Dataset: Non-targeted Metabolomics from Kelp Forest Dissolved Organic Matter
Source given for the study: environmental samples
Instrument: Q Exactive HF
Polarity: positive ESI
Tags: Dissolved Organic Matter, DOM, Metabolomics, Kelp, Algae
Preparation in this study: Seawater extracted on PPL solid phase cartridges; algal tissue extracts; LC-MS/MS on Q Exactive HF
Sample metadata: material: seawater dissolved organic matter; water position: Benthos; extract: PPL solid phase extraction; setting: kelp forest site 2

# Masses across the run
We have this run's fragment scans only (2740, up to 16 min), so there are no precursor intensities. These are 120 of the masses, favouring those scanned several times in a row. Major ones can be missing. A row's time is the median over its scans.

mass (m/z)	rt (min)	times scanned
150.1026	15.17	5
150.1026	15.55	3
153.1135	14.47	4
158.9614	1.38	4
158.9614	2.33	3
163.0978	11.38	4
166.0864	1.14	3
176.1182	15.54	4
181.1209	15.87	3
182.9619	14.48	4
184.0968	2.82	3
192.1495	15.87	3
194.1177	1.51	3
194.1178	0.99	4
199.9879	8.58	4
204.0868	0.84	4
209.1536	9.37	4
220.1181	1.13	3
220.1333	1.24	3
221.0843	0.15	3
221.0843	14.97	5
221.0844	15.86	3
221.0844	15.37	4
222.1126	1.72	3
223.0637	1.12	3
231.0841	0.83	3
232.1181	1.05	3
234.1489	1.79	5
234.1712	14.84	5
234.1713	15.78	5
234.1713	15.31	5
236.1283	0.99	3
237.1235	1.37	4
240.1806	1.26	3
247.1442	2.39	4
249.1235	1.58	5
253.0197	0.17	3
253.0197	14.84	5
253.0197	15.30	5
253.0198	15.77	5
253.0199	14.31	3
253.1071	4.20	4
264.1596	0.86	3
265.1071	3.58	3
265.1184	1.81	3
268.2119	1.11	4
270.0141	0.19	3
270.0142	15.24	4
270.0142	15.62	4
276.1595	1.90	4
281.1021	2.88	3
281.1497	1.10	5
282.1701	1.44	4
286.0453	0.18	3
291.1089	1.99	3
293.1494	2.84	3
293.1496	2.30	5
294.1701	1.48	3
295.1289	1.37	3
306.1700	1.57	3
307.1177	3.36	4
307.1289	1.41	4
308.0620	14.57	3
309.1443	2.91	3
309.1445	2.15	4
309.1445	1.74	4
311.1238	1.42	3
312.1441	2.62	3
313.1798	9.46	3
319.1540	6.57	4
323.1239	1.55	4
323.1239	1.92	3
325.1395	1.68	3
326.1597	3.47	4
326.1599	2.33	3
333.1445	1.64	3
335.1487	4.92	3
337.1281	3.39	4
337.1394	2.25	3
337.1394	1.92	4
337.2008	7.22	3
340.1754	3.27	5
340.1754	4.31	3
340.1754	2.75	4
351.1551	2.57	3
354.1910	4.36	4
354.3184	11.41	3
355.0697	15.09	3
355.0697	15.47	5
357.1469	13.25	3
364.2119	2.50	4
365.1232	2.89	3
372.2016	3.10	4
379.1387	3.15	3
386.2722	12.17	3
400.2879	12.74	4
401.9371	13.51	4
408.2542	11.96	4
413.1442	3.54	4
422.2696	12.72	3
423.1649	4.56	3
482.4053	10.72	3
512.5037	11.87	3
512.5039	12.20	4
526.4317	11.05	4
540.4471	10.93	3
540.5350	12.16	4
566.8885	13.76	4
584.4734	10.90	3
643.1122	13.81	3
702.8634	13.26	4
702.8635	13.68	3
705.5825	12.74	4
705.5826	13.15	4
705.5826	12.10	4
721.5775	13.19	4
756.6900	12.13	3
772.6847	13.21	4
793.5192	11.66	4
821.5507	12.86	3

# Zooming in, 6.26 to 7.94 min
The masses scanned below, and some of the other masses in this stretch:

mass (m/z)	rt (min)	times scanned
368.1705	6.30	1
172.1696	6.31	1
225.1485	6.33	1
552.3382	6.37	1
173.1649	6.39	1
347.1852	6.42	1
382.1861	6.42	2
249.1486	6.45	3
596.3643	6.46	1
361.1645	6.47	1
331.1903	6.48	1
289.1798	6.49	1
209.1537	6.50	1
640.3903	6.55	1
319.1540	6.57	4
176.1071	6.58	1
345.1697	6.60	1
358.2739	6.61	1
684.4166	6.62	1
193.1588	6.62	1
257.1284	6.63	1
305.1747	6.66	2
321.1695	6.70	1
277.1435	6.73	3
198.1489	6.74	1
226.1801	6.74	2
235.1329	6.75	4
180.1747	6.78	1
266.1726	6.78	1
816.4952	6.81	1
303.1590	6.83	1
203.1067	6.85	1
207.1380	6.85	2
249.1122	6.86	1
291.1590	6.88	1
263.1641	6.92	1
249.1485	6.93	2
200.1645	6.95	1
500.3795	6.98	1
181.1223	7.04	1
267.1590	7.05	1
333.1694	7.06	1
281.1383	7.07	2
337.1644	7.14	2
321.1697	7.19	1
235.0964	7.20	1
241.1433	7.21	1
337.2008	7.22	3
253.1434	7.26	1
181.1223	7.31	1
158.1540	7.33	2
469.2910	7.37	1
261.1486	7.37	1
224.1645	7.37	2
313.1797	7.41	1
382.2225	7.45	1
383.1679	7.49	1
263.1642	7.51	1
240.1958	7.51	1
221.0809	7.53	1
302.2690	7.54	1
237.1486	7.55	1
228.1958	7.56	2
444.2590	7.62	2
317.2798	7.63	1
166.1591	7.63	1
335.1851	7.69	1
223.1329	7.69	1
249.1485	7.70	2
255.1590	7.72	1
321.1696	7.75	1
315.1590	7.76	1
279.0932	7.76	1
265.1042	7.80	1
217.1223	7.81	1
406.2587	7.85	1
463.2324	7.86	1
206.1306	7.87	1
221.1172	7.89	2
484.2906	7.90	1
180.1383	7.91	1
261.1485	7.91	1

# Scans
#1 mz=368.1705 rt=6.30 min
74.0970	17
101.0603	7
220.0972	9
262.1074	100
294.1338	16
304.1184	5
Ion formula C18H26NO7+; adduct and structure open. (p = 1.00).
Peaks: m/z 74.0970 C4H12N+; m/z 101.0603 C5H9O2+; m/z 220.0972 C12H14NO3+; m/z 262.1074 C14H16NO4+; m/z 294.1338 C15H20NO5+ (loss of C3H6O2); m/z 304.1184 C16H18NO5+

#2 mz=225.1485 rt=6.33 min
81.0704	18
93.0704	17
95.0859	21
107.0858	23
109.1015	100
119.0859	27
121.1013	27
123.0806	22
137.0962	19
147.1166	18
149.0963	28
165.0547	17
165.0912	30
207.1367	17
C13H21O3+; most likely C13H20O3 as [M+H]+. No structure assigned. (p = 0.84).
Peaks: m/z 81.0704 C6H9+; m/z 93.0704 C7H9+; m/z 95.0859 C7H11+; m/z 107.0858 C8H11+; m/z 109.1015 C8H13+; m/z 119.0859 C9H11+; m/z 121.1013 C9H13+; m/z 123.0806 C8H11O+; m/z 137.0962 C9H13O+ (loss of C4H8O2); m/z 147.1166 C11H15+ (loss of C2H6O3); m/z 149.0963 C10H13O+ (loss of C3H8O2); m/z 165.0912 C10H13O2+ (loss of C3H8O)

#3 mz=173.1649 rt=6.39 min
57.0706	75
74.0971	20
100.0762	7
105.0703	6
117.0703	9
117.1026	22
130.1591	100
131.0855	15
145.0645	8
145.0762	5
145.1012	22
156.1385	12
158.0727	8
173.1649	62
C9H21N2O+; most likely C9H20N2O as [M+H]+. No structure assigned. (p = 0.97). Class: Organic carbonic acids and derivatives.
Peaks: m/z 57.0706 C4H9+; m/z 74.0971 C4H12N+ (loss of C5H9NO); m/z 100.0762 C5H10NO+ (loss of C4H11N); m/z 117.1026 C5H13N2O+ (loss of C4H8); m/z 130.1591 C8H20N+ (loss of HNCO); m/z 156.1385 C9H18NO+ (loss of NH3); m/z 173.1649 C9H21N2O+ (precursor)
Candidates for C9H20N2O [M+H]+, with the chance of each: 1,1-dibutylurea, CCCCN(CCCC)C(N)=O 21%; none of these 79%

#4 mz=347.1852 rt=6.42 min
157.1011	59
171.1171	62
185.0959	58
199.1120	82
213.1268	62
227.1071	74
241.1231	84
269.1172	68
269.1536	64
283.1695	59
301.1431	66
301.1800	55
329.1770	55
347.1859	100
Ion formula C20H27O5+; adduct and structure open. (p = 1.00).
Peaks: m/z 157.1011 C12H13+; m/z 171.1171 C13H15+; m/z 185.0959 C13H13O+; m/z 199.1120 C14H15O+; m/z 227.1071 C15H15O2+; m/z 241.1231 C16H17O2+; m/z 269.1172 C17H17O3+; m/z 269.1536 C18H21O2+ (loss of C2H6O3); m/z 283.1695 C19H23O2+ (loss of CH2O2 + H2O); m/z 301.1800 C19H25O3+ (loss of CH2O2); m/z 347.1859 C20H27O5+ (precursor)

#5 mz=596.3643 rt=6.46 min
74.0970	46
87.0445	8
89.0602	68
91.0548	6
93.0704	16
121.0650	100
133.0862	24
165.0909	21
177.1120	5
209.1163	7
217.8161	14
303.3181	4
Ion formula C28H54NO12+; adduct and structure open. (p = 0.99). Class: Phenol ethers.
Peaks: m/z 87.0445 C4H7O2+; m/z 89.0602 C4H9O2+; m/z 91.0548 C7H7+; m/z 93.0704 C7H9+; m/z 121.0650 C8H9O+; m/z 133.0862 C6H13O3+; m/z 165.0909 C10H13O2+; m/z 177.1120 C8H17O4+

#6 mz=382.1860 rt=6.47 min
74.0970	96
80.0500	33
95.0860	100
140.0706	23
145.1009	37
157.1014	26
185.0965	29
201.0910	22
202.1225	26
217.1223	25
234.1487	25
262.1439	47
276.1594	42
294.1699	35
Ion formula C19H28NO7+; adduct and structure open. (p = 0.98).
Peaks: m/z 74.0970 C4H12N+; m/z 80.0500 C5H6N+; m/z 95.0860 C7H11+; m/z 140.0706 C7H10NO2+; m/z 145.1009 C11H13+; m/z 157.1014 C12H13+; m/z 185.0965 C13H13O+; m/z 201.0910 C13H13O2+; m/z 202.1225 C13H16NO+; m/z 217.1223 C14H17O2+; m/z 234.1487 C14H20NO2+; m/z 262.1439 C15H20NO3+; m/z 276.1594 C16H22NO3+; m/z 294.1699 C16H24NO4+ (loss of C3H4O3)

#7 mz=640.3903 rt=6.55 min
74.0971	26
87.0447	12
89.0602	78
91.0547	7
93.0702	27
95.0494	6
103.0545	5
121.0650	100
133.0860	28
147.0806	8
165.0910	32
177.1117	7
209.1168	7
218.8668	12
Ion formula C30H58NO13+; adduct and structure open. (p = 0.99).
Peaks: m/z 87.0447 C4H7O2+; m/z 89.0602 C4H9O2+; m/z 91.0547 C7H7+; m/z 93.0702 C7H9+; m/z 95.0494 C6H7O+; m/z 103.0545 C8H7+; m/z 121.0650 C8H9O+; m/z 133.0860 C6H13O3+; m/z 147.0806 C10H11O+; m/z 165.0910 C10H13O2+; m/z 177.1117 C8H17O4+; m/z 209.1168 C12H17O3+

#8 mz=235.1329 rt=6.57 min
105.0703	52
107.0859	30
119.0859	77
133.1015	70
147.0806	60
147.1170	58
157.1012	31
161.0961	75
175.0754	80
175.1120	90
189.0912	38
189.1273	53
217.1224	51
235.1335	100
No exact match. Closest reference: artemisinin, CC1CCC2C(C)C(=O)OC3OC4(C)CCC1C32OO4 ([M+H-2H2O]+ 247.1329), shifted by -12.0000 (-C). (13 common, 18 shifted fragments) Ion formula C14H19O3+. The scaffold is a hypothesis.
Peaks: m/z 105.0703 C8H9+; m/z 107.0859 C8H11+; m/z 119.0859 C9H11+; m/z 133.1015 C10H13+; m/z 147.0806 C10H11O+ (loss of C4H8O2); m/z 147.1170 C11H15+ (loss of C3H4O3); m/z 161.0961 C11H13O+ (loss of C3H6O2); m/z 175.1120 C12H15O+ (loss of C2H4O2); m/z 189.0912 C12H13O2+ (loss of C2H6O); m/z 189.1273 C13H17O+ (loss of CH2O2); m/z 217.1224 C14H17O2+ (loss of H2O); m/z 235.1335 C14H19O3+ (precursor)

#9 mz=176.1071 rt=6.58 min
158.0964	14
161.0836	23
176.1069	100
C11H14NO+; most likely C11H13NO as [M+H]+. No structure assigned. (p = 0.75).
Peaks: m/z 158.0964 C11H12N+ (loss of H2O); m/z 161.0836 C10H11NO+•; m/z 176.1069 C11H14NO+ (precursor)
Candidates for C11H13NO [M+H]+, with the chance of each: P-Dimethylaminocinnamaldehyde, CN(C)c1ccc(C=CC=O)cc1 18%; 2-ethyl-3-methylindol-3-ol, CCC1=Nc2ccccc2C1(C)O 5%; none of these 77%

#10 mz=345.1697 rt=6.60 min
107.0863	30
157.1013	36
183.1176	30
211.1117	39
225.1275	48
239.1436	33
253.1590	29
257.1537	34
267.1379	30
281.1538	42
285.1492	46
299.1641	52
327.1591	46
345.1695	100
Ion formula C20H25O5+; adduct and structure open. (p = 1.00).
Peaks: m/z 107.0863 C8H11+; m/z 157.1013 C12H13+; m/z 183.1176 C14H15+; m/z 211.1117 C15H15O+; m/z 225.1275 C16H17O+; m/z 239.1436 C17H19O+; m/z 253.1590 C18H21O+ (loss of C2H4O4); m/z 257.1537 C17H21O2+ (loss of C3H4O3); m/z 267.1379 C18H19O2+ (loss of C2H6O3); m/z 281.1538 C19H21O2+ (loss of CH2O2 + H2O); m/z 285.1492 C18H21O3+ (loss of C2H4O2); m/z 299.1641 C19H23O3+ (loss of CH2O2); m/z 327.1591 C20H23O4+ (loss of H2O); m/z 345.1695 C20H25O5+ (precursor)

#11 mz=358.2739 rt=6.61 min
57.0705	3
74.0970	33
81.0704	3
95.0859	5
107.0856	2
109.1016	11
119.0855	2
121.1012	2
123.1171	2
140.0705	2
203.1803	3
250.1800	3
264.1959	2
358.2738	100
Ion formula C23H36NO2+; adduct and structure open. (p = 0.99).
Peaks: m/z 57.0705 C4H9+; m/z 74.0970 C4H12N+; m/z 81.0704 C6H9+; m/z 95.0859 C7H11+; m/z 107.0856 C8H11+; m/z 109.1016 C8H13+; m/z 119.0855 C9H11+; m/z 121.1012 C9H13+; m/z 123.1171 C9H15+; m/z 140.0705 C7H10NO2+; m/z 203.1803 C15H23+; m/z 250.1800 C15H24NO2+; m/z 264.1959 C16H26NO2+ (loss of C7H10); m/z 358.2738 C23H36NO2+ (precursor)

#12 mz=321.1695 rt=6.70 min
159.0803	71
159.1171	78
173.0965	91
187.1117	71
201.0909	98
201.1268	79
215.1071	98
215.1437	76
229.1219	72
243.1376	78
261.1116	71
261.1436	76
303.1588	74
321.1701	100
Ion formula C18H25O5+; adduct and structure open. (p = 0.99).
Peaks: m/z 159.0803 C11H11O+; m/z 159.1171 C12H15+; m/z 173.0965 C12H13O+; m/z 187.1117 C13H15O+; m/z 201.0909 C13H13O2+; m/z 215.1071 C14H15O2+; m/z 215.1437 C15H19O+; m/z 321.1701 C18H25O5+ (precursor)

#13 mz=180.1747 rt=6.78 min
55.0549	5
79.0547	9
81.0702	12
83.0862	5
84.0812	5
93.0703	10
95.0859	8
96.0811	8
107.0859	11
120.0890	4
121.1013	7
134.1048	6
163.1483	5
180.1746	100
Ion formula C12H22N+; adduct and structure open. (p = 1.00).
Peaks: m/z 55.0549 C4H7+; m/z 79.0547 C6H7+; m/z 81.0702 C6H9+ (loss of C6H13N); m/z 83.0862 C6H11+ (loss of C6H11N); m/z 84.0812 C5H10N+ (loss of C7H12); m/z 93.0703 C7H9+ (loss of C5H13N); m/z 95.0859 C7H11+ (loss of C5H11N); m/z 96.0811 C6H10N+ (loss of C6H12); m/z 107.0859 C8H11+ (loss of C4H11N); m/z 121.1013 C9H13+ (loss of C3H9N); m/z 163.1483 C12H19+ (loss of NH3); m/z 180.1746 C12H22N+ (precursor)

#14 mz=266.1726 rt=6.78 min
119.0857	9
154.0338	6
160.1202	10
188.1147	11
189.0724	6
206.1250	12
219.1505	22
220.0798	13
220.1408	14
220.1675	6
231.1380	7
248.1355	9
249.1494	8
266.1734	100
Ion formula probably C13H25NNaO3+. This ion alone may not settle the call.

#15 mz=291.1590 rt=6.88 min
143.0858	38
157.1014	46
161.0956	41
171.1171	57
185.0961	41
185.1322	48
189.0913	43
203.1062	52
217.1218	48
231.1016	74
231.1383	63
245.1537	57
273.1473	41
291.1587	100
Ion formula C17H23O4+; adduct and structure open. (p = 1.00).
Peaks: m/z 143.0858 C11H11+; m/z 157.1014 C12H13+; m/z 161.0956 C11H13O+; m/z 171.1171 C13H15+; m/z 185.0961 C13H13O+; m/z 185.1322 C14H17+; m/z 189.0913 C12H13O2+; m/z 203.1062 C13H15O2+ (loss of C4H8O2); m/z 231.1016 C14H15O3+ (loss of C3H8O); m/z 231.1383 C15H19O2+ (loss of C2H4O2); m/z 245.1537 C16H21O2+ (loss of CH2O2); m/z 291.1587 C17H23O4+ (precursor)

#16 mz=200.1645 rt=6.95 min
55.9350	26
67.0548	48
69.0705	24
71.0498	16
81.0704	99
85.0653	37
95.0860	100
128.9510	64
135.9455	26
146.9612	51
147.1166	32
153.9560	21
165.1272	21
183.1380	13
Ion formula C11H22NO2+; adduct and structure open. (p = 0.96).
Peaks: m/z 67.0548 C5H7+; m/z 69.0705 C5H9+; m/z 71.0498 C4H7O+; m/z 81.0704 C6H9+; m/z 85.0653 C5H9O+; m/z 95.0860 C7H11+; m/z 147.1166 C11H15+ (loss of 2 H2O + NH3); m/z 165.1272 C11H17O+ (loss of H2O + NH3); m/z 183.1380 C11H19O2+ (loss of NH3)

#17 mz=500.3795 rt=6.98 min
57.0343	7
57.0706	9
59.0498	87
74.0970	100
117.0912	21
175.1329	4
Ion formula C24H54NO9+; adduct and structure open. (p = 0.97). Class: Organooxygen compounds.
Peaks: m/z 57.0343 C3H5O+; m/z 57.0706 C4H9+; m/z 59.0498 C3H7O+; m/z 117.0912 C6H13O2+; m/z 175.1329 C9H19O3+

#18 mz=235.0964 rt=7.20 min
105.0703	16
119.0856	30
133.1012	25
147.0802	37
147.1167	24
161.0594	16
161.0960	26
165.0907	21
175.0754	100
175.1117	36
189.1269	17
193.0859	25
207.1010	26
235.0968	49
Ion formula C13H15O4+; adduct and structure open. (p = 1.00).
Peaks: m/z 105.0703 C8H9+; m/z 119.0856 C9H11+; m/z 133.1012 C10H13+; m/z 147.0802 C10H11O+ (loss of C3H4O3); m/z 147.1167 C11H15+ (loss of C2O4); m/z 161.0594 C10H9O2+ (loss of C3H6O2); m/z 161.0960 C11H13O+ (loss of C2H2O3); m/z 165.0907 C10H13O2+ (loss of C3H2O2); m/z 175.0754 C11H11O2+ (loss of C2H4O2); m/z 193.0859 C11H13O3+ (loss of C2H2O); m/z 235.0968 C13H15O4+ (precursor)

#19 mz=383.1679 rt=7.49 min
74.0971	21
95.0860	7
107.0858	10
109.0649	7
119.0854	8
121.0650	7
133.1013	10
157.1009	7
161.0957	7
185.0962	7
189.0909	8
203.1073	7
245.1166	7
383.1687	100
Ion formula probably C17H28NaO8+. This spectrum alone may not be enough to confirm it. (p = 0.55).
Peaks: m/z 95.0860 C7H11+; m/z 107.0858 C8H11+; m/z 109.0649 C7H9O+; m/z 119.0854 C9H11+; m/z 121.0650 C8H9O+; m/z 133.1013 C10H13+; m/z 157.1009 C12H13+; m/z 161.0957 C11H13O+; m/z 185.0962 C13H13O+; m/z 189.0909 C12H13O2+; m/z 203.1073 C13H15O2+; m/z 383.1687 C17H28NaO8+ (precursor)

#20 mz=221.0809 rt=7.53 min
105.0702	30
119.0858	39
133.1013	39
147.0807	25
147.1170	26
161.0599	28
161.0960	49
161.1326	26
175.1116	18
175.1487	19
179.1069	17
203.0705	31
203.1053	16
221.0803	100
Ion formula C12H13O4+; adduct and structure open. (p = 1.00).
Peaks: m/z 105.0702 C8H9+; m/z 119.0858 C9H11+; m/z 133.1013 C10H13+ (loss of C2O4); m/z 147.0807 C10H11O+ (loss of C2H2O3); m/z 161.0599 C10H9O2+ (loss of C2H4O2); m/z 203.0705 C12H11O3+ (loss of H2O); m/z 221.0803 C12H13O4+ (precursor)

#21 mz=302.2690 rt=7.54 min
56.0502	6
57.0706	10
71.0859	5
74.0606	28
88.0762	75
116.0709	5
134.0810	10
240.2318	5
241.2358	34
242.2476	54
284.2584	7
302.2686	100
Ion formula C17H36NO3+; adduct and structure open. (p = 1.00). Class: Carboxylic acids and derivatives.
Peaks: m/z 56.0502 C3H6N+; m/z 57.0706 C4H9+; m/z 71.0859 C5H11+; m/z 74.0606 C3H8NO+; m/z 88.0762 C4H10NO+; m/z 116.0709 C5H10NO2+; m/z 134.0810 C5H12NO3+; m/z 240.2318 C15H30NO+ (loss of C2H6O2); m/z 242.2476 C15H32NO+ (loss of C2H4O2); m/z 284.2584 C17H34NO2+ (loss of H2O); m/z 302.2686 C17H36NO3+ (precursor)

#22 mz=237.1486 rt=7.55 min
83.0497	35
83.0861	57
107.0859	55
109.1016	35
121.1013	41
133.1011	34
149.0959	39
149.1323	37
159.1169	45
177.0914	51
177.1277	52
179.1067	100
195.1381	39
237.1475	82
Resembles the [M+H-H2O]+ spectrum of Walleminone (C=C1CC(O)C(O)C(C)C(=O)CC2C1CC2(C)C, m/z 235.1693); the precursor differs by +O -CH2. (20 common, 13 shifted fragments) That gives C14H21O3+. The link is tentative.
Peaks: m/z 83.0497 C5H7O+; m/z 83.0861 C6H11+; m/z 107.0859 C8H11+; m/z 109.1016 C8H13+; m/z 121.1013 C9H13+; m/z 133.1011 C10H13+; m/z 149.0959 C10H13O+ (loss of C4H8O2); m/z 159.1169 C12H15+ (loss of C2H6O3); m/z 177.0914 C11H13O2+ (loss of C3H8O); m/z 177.1277 C12H17O+ (loss of C2H4O2); m/z 179.1067 C11H15O2+ (loss of C3H6O); m/z 237.1475 C14H21O3+ (precursor)

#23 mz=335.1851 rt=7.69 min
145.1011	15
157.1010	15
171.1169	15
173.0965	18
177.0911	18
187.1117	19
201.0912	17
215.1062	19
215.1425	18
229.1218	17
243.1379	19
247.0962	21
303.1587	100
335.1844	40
Ion formula C19H27O5+; adduct and structure open. (p = 1.00).
Peaks: m/z 145.1011 C11H13+; m/z 157.1010 C12H13+; m/z 171.1169 C13H15+; m/z 173.0965 C12H13O+; m/z 177.0911 C11H13O2+; m/z 187.1117 C13H15O+; m/z 201.0912 C13H13O2+; m/z 243.1379 C16H19O2+ (loss of C3H8O3); m/z 247.0962 C14H15O4+ (loss of C5H12O); m/z 335.1844 C19H27O5+ (precursor)

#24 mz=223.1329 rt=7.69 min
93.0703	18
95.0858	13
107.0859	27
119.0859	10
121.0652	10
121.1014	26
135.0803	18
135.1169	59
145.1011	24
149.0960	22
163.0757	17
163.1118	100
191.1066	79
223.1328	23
Level 3: related to the [M+H]+ ion of 2-Methyl-3-methoxy-4-phenylbutyric acid, COC(Cc1ccccc1)C(C)C(=O)O, with +CH2 (+14.0157 Da). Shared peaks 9, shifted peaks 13. So [M+H]+ of C13H18O3. The link is tentative.
Peaks: m/z 93.0703 C7H9+; m/z 95.0858 C7H11+; m/z 107.0859 C8H11+; m/z 119.0859 C9H11+; m/z 121.0652 C8H9O+; m/z 121.1014 C9H13+; m/z 135.1169 C10H15+ (loss of C3H4O3); m/z 145.1011 C11H13+ (loss of C2H6O3); m/z 149.0960 C10H13O+ (loss of C3H6O2); m/z 163.0757 C10H11O2+ (loss of C3H8O); m/z 163.1118 C11H15O+ (loss of C2H4O2); m/z 191.1066 C12H15O2+ (loss of CH4O); m/z 223.1328 C13H19O3+ (precursor)

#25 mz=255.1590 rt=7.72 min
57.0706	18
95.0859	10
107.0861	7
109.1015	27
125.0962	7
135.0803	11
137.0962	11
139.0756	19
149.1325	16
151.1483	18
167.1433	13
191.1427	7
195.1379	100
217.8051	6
C14H23O4+; most likely C14H22O4 as [M+H]+. No structure assigned. (p = 0.89).
Peaks: m/z 57.0706 C4H9+; m/z 95.0859 C7H11+; m/z 107.0861 C8H11+; m/z 109.1015 C8H13+; m/z 125.0962 C8H13O+; m/z 135.0803 C9H11O+; m/z 137.0962 C9H13O+; m/z 139.0756 C8H11O2+; m/z 149.1325 C11H17+; m/z 151.1483 C11H19+; m/z 167.1433 C11H19O+ (loss of C3H4O3); m/z 191.1427 C13H19O+ (loss of CH2O2 + H2O); m/z 195.1379 C12H19O2+ (loss of C2H4O2)

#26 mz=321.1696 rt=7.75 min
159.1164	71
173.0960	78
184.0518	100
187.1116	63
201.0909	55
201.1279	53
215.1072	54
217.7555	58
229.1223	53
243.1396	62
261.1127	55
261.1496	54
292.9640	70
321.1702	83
C18H25O5+; most likely C18H24O5 as [M+H]+. No structure assigned. (p = 0.89).
Peaks: m/z 159.1164 C12H15+; m/z 173.0960 C12H13O+; m/z 187.1116 C13H15O+; m/z 201.0909 C13H13O2+; m/z 201.1279 C14H17O+; m/z 215.1072 C14H15O2+; m/z 229.1223 C15H17O2+ (loss of C3H8O3); m/z 261.1127 C15H17O4+ (loss of C3H8O); m/z 261.1496 C16H21O3+ (loss of C2H4O2); m/z 321.1702 C18H25O5+ (precursor)

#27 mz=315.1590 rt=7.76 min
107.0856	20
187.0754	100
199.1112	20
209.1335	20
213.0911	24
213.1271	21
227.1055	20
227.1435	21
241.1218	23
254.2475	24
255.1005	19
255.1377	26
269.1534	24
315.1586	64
C19H23O4+; most likely C19H22O4 as [M+H]+. No structure assigned. (p = 0.77).
Peaks: m/z 107.0856 C8H11+; m/z 187.0754 C12H11O2+; m/z 209.1335 C16H17+; m/z 213.0911 C14H13O2+; m/z 213.1271 C15H17O+; m/z 227.1435 C16H19O+ (loss of C3H4O3); m/z 255.1377 C17H19O2+ (loss of C2H4O2); m/z 269.1534 C18H21O2+ (loss of CH2O2); m/z 315.1586 C19H23O4+ (precursor)
Candidates for C19H22O4 [M+H]+, with the chance of each: CC(=O)c1ccc2c(c1)C(=O)CC1C(C)(C(=O)O)CCCC21C 47%; none of these 53%

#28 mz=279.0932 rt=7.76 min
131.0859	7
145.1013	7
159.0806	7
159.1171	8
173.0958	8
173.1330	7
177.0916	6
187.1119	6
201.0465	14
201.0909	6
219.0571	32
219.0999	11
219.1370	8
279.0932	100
Ion formula probably C18H16OP+.

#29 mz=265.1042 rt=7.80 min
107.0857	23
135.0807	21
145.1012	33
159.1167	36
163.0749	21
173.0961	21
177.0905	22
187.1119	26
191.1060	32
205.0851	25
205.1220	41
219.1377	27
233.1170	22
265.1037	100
Low-mass fragments fit 135.0807 C9H11O+, 107.0857 C8H11+.

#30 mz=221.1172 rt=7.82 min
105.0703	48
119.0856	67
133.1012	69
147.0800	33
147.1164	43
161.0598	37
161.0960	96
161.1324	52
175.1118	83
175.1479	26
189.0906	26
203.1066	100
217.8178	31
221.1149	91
Precursor loses H2O to 203.1066, CH2O2 to 175.1118, C2H4O2 to 161.0960, C2H2O3 to 147.1164. Low-mass fragments fit 133.1012 C10H13+, 119.0856 C9H11+, 105.0703 C8H9+.

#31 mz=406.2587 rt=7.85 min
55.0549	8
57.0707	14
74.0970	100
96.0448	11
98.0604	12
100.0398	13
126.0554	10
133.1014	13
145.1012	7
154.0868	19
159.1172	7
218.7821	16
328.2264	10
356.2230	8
C23H36NO5+; most likely C23H35NO5 as [M+H]+. No structure assigned. (p = 0.83).
Peaks: m/z 55.0549 C4H7+; m/z 57.0707 C4H9+; m/z 74.0970 C4H12N+; m/z 96.0448 C5H6NO+; m/z 98.0604 C5H8NO+; m/z 100.0398 C4H6NO2+; m/z 126.0554 C6H8NO2+; m/z 133.1014 C10H13+; m/z 145.1012 C11H13+; m/z 154.0868 C8H12NO2+; m/z 159.1172 C12H15+; m/z 356.2230 C22H30NO3+

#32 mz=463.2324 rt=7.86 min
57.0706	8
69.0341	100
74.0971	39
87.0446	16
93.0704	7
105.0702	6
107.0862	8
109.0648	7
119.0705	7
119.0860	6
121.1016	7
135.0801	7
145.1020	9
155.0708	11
Ion formula probably C25H35O8+. (p = 0.85).
Peaks: m/z 57.0706 C4H9+; m/z 69.0341 C4H5O+; m/z 87.0446 C4H7O2+; m/z 93.0704 C7H9+; m/z 105.0702 C8H9+; m/z 107.0862 C8H11+; m/z 109.0648 C7H9O+; m/z 119.0705 C5H11O3+; m/z 119.0860 C9H11+; m/z 121.1016 C9H13+; m/z 135.0801 C9H11O+; m/z 145.1020 C11H13+; m/z 155.0708 C8H11O3+

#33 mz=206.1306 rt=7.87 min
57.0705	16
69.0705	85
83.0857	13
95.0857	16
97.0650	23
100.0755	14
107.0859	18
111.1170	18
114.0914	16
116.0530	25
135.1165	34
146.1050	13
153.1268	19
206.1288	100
Low-mass fragments fit 114.0914 C6H12NO+, 111.1170 C8H15+, 107.0859 C8H11+, 100.0755 C5H10NO+, 97.0650 C6H9O+, 95.0857 C7H11+, 83.0857 C6H11+, 69.0705 C5H9+, 57.0705 C4H9+.

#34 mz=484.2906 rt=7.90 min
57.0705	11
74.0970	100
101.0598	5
Ion formula probably C25H42NO8+. This ion alone may not settle the call. (p = 0.66).
Peaks: m/z 57.0705 C4H9+; m/z 74.0970 C4H12N+; m/z 101.0598 C5H9O2+

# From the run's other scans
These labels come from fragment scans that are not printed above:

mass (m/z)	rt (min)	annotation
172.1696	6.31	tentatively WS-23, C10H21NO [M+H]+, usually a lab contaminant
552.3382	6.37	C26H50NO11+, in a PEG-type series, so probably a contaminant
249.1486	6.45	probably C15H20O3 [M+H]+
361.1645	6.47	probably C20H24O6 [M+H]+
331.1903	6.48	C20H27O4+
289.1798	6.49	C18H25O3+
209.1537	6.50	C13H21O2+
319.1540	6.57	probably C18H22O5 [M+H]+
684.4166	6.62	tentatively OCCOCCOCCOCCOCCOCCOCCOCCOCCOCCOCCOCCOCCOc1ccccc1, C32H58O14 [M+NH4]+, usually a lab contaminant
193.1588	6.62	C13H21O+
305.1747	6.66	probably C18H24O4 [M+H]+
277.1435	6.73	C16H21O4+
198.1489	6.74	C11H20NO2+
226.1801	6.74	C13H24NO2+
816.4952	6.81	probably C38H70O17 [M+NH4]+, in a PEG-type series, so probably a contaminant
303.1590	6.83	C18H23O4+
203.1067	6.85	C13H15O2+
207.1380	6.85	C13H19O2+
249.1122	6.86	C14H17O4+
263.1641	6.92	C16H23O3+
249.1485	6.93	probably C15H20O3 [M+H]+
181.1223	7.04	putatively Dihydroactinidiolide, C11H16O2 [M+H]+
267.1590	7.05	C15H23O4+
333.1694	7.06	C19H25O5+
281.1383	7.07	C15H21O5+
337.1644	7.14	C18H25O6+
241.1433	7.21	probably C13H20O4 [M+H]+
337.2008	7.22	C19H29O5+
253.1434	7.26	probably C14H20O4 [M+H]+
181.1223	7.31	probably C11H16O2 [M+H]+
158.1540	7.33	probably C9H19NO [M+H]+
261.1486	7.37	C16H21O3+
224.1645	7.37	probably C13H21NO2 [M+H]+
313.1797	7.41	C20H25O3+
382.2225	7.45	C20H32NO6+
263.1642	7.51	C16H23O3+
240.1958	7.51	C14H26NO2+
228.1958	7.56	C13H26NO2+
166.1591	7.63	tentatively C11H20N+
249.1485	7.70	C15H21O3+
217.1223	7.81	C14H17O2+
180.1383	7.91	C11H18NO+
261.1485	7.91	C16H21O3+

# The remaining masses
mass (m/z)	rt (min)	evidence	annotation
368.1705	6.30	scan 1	C18H26NO7+
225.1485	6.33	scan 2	probably C13H20O3 [M+H]+
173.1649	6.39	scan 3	probably C9H20N2O [M+H]+
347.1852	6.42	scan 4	C20H27O5+
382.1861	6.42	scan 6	C19H28NO7+
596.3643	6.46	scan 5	C28H54NO12+, in a PEG-type series, so probably a contaminant
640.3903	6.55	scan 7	C30H58NO13+, in a PEG-type series, so probably a contaminant
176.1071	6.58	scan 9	probably C11H13NO [M+H]+
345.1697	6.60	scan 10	C20H25O5+
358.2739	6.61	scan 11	C23H36NO2+
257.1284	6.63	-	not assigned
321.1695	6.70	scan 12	C18H25O5+
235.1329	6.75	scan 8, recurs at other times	C14H19O3+ (perhaps background, or a peak's tail)
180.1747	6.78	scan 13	C12H22N+
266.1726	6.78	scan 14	tentatively C13H25NNaO3+
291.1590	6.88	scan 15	C17H23O4+
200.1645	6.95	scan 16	C11H22NO2+
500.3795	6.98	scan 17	C24H54NO9+
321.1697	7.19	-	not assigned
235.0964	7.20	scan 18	C13H15O4+
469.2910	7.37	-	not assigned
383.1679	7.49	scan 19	tentatively C17H28NaO8+
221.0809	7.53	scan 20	C12H13O4+
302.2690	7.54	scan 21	C17H36NO3+
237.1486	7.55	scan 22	C14H21O3+
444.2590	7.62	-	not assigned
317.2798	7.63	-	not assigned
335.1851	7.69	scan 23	C19H27O5+
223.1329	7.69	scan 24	probably C13H18O3 [M+H]+
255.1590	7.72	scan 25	probably C14H22O4 [M+H]+
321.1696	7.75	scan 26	probably C18H24O5 [M+H]+
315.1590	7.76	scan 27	probably C19H22O4 [M+H]+
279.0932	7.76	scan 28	tentatively C18H16OP+
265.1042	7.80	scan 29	not assigned
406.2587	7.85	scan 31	probably C23H35NO5 [M+H]+
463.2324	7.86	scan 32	tentatively C25H35O8+
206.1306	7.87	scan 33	not assigned
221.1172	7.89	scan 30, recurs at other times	not assigned (perhaps background, or a peak's tail)
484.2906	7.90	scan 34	tentatively C25H42NO8+